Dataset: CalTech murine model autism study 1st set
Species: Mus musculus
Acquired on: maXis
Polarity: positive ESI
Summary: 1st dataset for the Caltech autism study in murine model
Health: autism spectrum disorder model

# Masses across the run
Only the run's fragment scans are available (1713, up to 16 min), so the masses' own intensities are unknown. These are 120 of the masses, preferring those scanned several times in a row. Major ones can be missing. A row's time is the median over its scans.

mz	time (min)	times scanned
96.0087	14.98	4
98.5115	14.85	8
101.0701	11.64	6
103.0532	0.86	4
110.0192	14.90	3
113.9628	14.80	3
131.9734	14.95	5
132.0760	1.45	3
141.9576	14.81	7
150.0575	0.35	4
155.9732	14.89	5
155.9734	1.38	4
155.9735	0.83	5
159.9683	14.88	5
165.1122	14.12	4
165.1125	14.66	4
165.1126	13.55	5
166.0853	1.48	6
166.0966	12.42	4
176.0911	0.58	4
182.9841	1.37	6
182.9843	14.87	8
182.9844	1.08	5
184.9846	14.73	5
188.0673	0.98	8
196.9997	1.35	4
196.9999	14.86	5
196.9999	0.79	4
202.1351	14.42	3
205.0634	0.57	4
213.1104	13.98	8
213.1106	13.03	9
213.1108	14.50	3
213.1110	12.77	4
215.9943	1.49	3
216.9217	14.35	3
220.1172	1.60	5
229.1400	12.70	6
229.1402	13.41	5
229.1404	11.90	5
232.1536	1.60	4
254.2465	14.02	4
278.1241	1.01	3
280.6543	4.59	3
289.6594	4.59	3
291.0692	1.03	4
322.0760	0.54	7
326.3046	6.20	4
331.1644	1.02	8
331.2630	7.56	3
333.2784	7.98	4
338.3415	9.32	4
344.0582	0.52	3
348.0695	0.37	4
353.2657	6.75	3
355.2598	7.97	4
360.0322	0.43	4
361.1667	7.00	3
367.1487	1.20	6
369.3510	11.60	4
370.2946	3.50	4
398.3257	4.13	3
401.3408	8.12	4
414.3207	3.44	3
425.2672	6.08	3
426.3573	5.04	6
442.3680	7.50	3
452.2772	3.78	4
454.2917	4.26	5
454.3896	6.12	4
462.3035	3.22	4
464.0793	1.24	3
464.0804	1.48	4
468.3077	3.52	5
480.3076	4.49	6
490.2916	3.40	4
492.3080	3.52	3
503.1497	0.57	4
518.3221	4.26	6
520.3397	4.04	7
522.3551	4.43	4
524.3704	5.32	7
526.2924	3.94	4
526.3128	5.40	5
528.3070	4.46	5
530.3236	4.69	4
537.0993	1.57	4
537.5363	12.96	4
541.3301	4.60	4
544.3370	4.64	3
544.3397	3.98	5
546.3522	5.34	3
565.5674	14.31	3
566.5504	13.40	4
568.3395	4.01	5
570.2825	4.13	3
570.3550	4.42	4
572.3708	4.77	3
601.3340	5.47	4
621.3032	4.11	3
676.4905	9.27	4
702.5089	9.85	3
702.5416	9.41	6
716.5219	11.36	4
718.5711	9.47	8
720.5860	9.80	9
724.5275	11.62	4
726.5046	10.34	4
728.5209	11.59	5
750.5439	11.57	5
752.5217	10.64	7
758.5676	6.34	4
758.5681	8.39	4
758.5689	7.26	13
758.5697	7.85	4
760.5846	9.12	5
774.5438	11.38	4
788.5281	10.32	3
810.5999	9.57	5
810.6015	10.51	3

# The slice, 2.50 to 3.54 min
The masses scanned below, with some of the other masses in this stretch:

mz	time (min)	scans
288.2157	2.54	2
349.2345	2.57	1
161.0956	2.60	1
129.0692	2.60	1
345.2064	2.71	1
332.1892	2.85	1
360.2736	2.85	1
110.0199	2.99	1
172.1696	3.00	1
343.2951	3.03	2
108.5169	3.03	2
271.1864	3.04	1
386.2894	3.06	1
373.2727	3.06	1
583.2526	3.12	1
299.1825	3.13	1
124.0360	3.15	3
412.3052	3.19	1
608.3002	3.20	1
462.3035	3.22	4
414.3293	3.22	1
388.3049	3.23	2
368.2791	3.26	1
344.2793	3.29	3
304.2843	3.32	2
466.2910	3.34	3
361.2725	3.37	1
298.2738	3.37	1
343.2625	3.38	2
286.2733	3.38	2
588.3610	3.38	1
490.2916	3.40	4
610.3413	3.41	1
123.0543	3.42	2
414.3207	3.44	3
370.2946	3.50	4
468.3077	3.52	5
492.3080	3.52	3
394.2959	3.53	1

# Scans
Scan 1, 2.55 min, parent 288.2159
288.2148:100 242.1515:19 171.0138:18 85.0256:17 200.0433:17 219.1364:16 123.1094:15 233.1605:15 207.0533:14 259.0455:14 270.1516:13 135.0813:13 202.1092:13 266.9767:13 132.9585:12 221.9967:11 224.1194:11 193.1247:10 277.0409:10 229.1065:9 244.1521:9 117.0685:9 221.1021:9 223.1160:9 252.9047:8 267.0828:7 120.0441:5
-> Best ion formula, uncertain: C15H30NO4+.

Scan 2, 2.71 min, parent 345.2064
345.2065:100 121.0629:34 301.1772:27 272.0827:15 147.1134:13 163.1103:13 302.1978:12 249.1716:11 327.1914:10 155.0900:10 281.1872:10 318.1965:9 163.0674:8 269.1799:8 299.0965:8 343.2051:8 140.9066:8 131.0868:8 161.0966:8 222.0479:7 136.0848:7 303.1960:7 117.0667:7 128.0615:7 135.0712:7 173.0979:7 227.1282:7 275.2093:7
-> Best ion formula, uncertain: C21H29O4+. This scan alone may not settle the call.

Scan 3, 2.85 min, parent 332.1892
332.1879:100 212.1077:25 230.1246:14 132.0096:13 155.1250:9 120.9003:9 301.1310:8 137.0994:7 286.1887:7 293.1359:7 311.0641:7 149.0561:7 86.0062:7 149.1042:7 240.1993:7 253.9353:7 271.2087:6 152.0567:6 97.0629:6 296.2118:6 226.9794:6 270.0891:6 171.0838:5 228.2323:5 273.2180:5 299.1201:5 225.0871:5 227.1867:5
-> Mass differences fit HCl to 296.2118. Formula: undetermined. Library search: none.

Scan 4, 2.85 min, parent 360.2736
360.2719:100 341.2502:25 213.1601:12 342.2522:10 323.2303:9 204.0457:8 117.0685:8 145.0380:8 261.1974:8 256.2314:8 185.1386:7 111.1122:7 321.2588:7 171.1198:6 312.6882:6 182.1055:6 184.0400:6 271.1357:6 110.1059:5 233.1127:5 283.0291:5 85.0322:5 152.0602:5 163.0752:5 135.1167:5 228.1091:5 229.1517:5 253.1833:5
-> Fragments with one fitting formula: 135.1167 C10H15+, 117.0685 C9H9+. Formula: undetermined. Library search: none.

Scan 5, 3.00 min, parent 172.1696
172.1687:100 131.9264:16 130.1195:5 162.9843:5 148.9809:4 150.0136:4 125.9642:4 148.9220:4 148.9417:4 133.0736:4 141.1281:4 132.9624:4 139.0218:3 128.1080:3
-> Best ion formula, uncertain: C10H22NO+. This scan alone may not settle the call.

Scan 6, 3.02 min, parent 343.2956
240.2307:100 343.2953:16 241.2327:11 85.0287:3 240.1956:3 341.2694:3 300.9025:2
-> Ion formula C19H39N2O3+; adduct and structure open. Likely class: Carboxylic acids and derivatives.
Peaks: 240.2307 C15H30NO+ | 343.2953 C19H39N2O3+ (precursor)

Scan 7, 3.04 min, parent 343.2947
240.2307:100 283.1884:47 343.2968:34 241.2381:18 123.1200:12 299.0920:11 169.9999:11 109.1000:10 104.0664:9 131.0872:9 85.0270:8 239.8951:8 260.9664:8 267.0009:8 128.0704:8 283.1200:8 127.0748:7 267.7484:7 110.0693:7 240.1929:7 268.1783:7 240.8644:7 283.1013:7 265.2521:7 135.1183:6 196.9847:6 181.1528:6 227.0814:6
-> Ion formula C19H39N2O3+; adduct and structure open.
Peaks: 109.1000 C8H13+ | 127.0748 C7H11O2+ | 128.0704 C6H10NO2+ | 240.2307 C15H30NO+ | 265.2521 C18H33O+ (CH6N2O2 lost) | 343.2968 C19H39N2O3+ (precursor)

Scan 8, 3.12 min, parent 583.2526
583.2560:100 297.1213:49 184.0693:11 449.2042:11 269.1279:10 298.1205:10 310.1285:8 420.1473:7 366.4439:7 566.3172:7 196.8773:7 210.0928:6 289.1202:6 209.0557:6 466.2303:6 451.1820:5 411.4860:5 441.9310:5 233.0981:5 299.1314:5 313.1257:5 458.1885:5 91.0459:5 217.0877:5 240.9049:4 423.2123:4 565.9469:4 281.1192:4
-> Best ion formula, uncertain: C33H35N4O6+.
Peaks: 209.0557 C9H9N2O4+ | 269.1279 C16H17N2O2+ | 289.1202 C20H17O2+ | 297.1213 C17H17N2O3+ | 298.1205 C21H16NO+ | 310.1285 C15H20NO6+ | 420.1473 C30H18N3+ | 449.2042 C26H29N2O5+ | 451.1820 C25H27N2O6+ | 583.2560 C33H35N4O6+ (precursor)

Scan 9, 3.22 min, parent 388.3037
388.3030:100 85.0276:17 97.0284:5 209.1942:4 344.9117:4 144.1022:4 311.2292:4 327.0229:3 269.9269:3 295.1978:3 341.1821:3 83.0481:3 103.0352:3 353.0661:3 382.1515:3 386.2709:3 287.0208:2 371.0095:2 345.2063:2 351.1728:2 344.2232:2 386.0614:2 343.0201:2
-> [M+H]+ of CAR 14:0;O, C21H41NO5 (rule-based lipid annotation).
Peaks: 83.0481 C5H7O+ | 85.0276 C4H5O2+ | 97.0284 C5H5O2+ | 388.3030 C21H42NO5+ (precursor)

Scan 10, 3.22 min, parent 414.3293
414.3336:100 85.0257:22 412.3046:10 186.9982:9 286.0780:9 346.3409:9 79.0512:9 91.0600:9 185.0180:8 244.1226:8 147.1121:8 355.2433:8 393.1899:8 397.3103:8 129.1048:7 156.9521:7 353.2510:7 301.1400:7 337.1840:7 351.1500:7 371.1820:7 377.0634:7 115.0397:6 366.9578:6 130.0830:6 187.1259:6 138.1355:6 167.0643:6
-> Fragments with one fitting formula: 147.1121 C6H15N2O2+. Formula: undetermined. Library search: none.

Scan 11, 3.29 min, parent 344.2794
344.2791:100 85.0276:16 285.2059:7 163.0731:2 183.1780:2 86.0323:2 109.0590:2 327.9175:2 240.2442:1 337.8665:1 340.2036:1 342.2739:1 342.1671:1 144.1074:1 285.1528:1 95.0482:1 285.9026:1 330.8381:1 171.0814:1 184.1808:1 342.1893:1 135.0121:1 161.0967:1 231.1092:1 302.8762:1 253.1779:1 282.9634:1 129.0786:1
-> Ion formula C19H38NO4+; adduct and structure open. Likely class: Fatty Acyls.
Peaks: 85.0276 C4H5O2+ | 95.0482 C6H7O+ | 285.2059 C16H29O4+ (C3H9N lost) | 344.2791 C19H38NO4+ (precursor)

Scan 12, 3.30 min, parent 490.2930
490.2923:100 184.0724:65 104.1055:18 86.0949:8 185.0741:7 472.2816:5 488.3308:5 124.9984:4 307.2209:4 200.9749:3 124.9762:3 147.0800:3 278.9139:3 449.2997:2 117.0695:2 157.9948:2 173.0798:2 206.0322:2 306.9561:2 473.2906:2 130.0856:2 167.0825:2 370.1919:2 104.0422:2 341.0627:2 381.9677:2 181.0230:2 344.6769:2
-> LPC 16:3, C24H44NO7P, [M+H]+; lysophosphatidylcholine by its class-specific fragments. Double-bond position and branching are not determined.
Peaks: 104.1055 C5H14NO+ | 124.9984 C2H6O4P+ | 147.0800 C10H11O+ | 184.0724 C5H15NO4P+ | 472.2816 C24H43NO6P+ (H2O lost) | 490.2923 C24H45NO7P+ (precursor)

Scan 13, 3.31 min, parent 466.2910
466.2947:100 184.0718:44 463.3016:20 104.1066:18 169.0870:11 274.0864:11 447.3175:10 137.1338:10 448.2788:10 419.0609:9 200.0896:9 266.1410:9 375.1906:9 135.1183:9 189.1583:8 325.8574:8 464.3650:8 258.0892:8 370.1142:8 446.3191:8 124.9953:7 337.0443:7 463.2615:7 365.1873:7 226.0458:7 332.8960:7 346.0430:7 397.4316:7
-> Fragments are those of a lysophosphatidylcholine. Mass fits LPC 14:1, C22H44NO7P, as [M+H]+. The chain is known only by its carbons and double bonds.
Peaks: 104.1066 C5H14NO+ | 169.0870 C12H11N+• | 184.0718 C5H15NO4P+ | 226.0458 C6H13NO6P+ | 448.2788 C22H43NO6P+ (H2O lost) | 466.2947 C22H45NO7P+ (precursor)

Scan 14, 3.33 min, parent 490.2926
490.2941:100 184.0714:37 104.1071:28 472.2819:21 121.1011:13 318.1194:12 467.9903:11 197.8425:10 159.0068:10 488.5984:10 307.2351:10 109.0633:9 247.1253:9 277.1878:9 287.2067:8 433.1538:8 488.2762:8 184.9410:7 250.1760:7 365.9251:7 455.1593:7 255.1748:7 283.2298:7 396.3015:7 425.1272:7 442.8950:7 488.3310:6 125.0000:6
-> Lipid: LPC 16:3 (C24H44NO7P, [M+H]+).
Peaks: 104.1071 C5H14NO+ | 109.0633 C7H9O+ | 121.1011 C9H13+ | 125.0000 C2H6O4P+ | 184.0714 C5H15NO4P+ | 318.1194 C14H23O6P+• | 472.2819 C24H43NO6P+ (H2O lost) | 490.2941 C24H45NO7P+ (precursor)

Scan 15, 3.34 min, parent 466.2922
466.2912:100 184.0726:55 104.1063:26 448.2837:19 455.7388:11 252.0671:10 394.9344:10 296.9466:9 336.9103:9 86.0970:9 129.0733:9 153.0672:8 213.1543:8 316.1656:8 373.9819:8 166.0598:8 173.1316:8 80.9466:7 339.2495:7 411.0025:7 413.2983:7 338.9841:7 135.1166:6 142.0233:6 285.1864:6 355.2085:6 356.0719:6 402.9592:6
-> lysophosphatidylcholine; LPC 14:1; C22H44NO7P; [M+H]+. The chain is known only by its carbons and double bonds.
Peaks: 86.0970 C5H12N+ | 104.1063 C5H14NO+ | 135.1166 C10H15+ | 153.0672 C5H14O3P+ | 173.1316 C13H17+ | 184.0726 C5H15NO4P+ | 339.2495 C20H35O4+ | 466.2912 C22H45NO7P+ (precursor)

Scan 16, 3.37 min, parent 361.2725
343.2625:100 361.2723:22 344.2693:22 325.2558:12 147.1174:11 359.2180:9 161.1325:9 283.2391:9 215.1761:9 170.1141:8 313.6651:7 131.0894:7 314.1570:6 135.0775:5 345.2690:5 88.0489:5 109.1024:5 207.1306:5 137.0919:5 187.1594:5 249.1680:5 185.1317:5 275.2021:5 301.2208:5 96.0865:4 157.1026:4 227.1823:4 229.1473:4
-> Ion formula C23H37O3+; adduct and structure open.
Peaks: 161.1325 C12H17+ | 185.1317 C14H17+ | 283.2391 C21H31+ (C2H6O3 lost) | 343.2625 C23H35O2+ (H2O lost) | 344.2693 C23H36O2+• | 361.2723 C23H37O3+ (precursor)

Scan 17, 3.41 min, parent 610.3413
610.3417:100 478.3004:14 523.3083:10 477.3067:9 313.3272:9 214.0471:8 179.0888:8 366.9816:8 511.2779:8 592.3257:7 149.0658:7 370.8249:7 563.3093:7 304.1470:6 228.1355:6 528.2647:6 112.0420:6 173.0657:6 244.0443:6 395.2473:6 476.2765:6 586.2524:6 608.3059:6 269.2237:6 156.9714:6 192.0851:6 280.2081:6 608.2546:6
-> Likely formula C27H49N5O9 ([M+Na]+, ion C27H49N5NaO9+). Another ion of the same compound would help confirm this.
Peaks: 173.0657 C5H9N4O3+ | 179.0888 C6H12N4NaO+ | 214.0471 C10H9NNaO3+ | 228.1355 C13H19NNaO+ | 280.2081 C12H27N5NaO+ | 304.1470 C10H23N3NaO6+ | 395.2473 C16H35N4O7+ | 477.3067 C25H41N4O5+ | 592.3257 C27H47N5NaO8+ (H2O lost) | 610.3417 C27H49N5NaO9+ (precursor)

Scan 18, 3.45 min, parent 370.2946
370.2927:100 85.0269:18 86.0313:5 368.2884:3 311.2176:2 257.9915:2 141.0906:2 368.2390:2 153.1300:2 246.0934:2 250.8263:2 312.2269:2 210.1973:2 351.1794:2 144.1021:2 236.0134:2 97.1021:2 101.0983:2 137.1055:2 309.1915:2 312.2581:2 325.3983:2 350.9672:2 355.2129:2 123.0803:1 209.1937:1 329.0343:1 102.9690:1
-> CAR 14:1, C21H39NO4, [M+H]+; acylcarnitine by its class-specific fragments. The chain is known only by its carbons and double bonds.
Peaks: 123.0803 C8H11O+ | 141.0906 C8H13O2+ | 144.1021 C7H14NO2+ | 370.2927 C21H40NO4+ (precursor)

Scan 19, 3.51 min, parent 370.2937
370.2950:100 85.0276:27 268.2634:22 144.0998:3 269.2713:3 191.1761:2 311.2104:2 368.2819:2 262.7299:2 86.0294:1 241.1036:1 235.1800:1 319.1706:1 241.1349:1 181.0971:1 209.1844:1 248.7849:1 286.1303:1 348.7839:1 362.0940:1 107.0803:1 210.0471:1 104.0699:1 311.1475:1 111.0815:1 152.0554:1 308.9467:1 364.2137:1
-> Ion formula C21H40NO4+; adduct and structure open.
Peaks: 85.0276 C4H5O2+ | 268.2634 C17H34NO+ | 370.2950 C21H40NO4+ (precursor)

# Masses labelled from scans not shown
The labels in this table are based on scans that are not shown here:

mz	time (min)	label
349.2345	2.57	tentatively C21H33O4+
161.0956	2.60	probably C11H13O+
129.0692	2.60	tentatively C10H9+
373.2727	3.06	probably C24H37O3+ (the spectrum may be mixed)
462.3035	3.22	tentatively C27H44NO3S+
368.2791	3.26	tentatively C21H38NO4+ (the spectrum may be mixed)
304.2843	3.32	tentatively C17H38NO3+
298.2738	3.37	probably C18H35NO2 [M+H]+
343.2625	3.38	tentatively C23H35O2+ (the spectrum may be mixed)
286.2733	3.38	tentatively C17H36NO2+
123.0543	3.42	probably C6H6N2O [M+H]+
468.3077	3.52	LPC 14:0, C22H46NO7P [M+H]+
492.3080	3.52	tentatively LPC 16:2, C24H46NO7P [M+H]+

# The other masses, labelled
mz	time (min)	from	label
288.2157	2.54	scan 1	tentatively C15H30NO4+
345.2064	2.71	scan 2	tentatively C21H29O4+
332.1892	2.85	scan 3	unknown
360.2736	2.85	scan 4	unknown
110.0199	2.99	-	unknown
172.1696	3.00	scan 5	tentatively C10H22NO+
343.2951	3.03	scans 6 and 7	C19H39N2O3+
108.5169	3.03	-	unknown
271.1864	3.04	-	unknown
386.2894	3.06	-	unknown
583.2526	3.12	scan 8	tentatively C33H35N4O6+
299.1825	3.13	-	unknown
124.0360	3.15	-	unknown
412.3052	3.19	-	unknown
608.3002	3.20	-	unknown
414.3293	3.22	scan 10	unknown
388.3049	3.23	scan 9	CAR 14:0;O, C21H41NO5 [M+H]+
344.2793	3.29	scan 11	C19H38NO4+
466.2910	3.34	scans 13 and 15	LPC 14:1, C22H44NO7P [M+H]+
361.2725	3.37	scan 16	C23H37O3+
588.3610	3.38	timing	probably [M+H]+ of the molecule that gives 610.3413 (C27H49N5O9)
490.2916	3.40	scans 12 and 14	LPC 16:3, C24H44NO7P [M+H]+
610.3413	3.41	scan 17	probably C27H49N5O9 [M+Na]+
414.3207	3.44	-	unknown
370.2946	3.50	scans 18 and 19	CAR 14:1, C21H39NO4 [M+H]+
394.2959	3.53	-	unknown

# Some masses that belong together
- At 3.41 min, 2 masses probably come from one molecule, C27H49N5O9: 610.3413 [M+Na]+ and 588.3610 [M+H]+.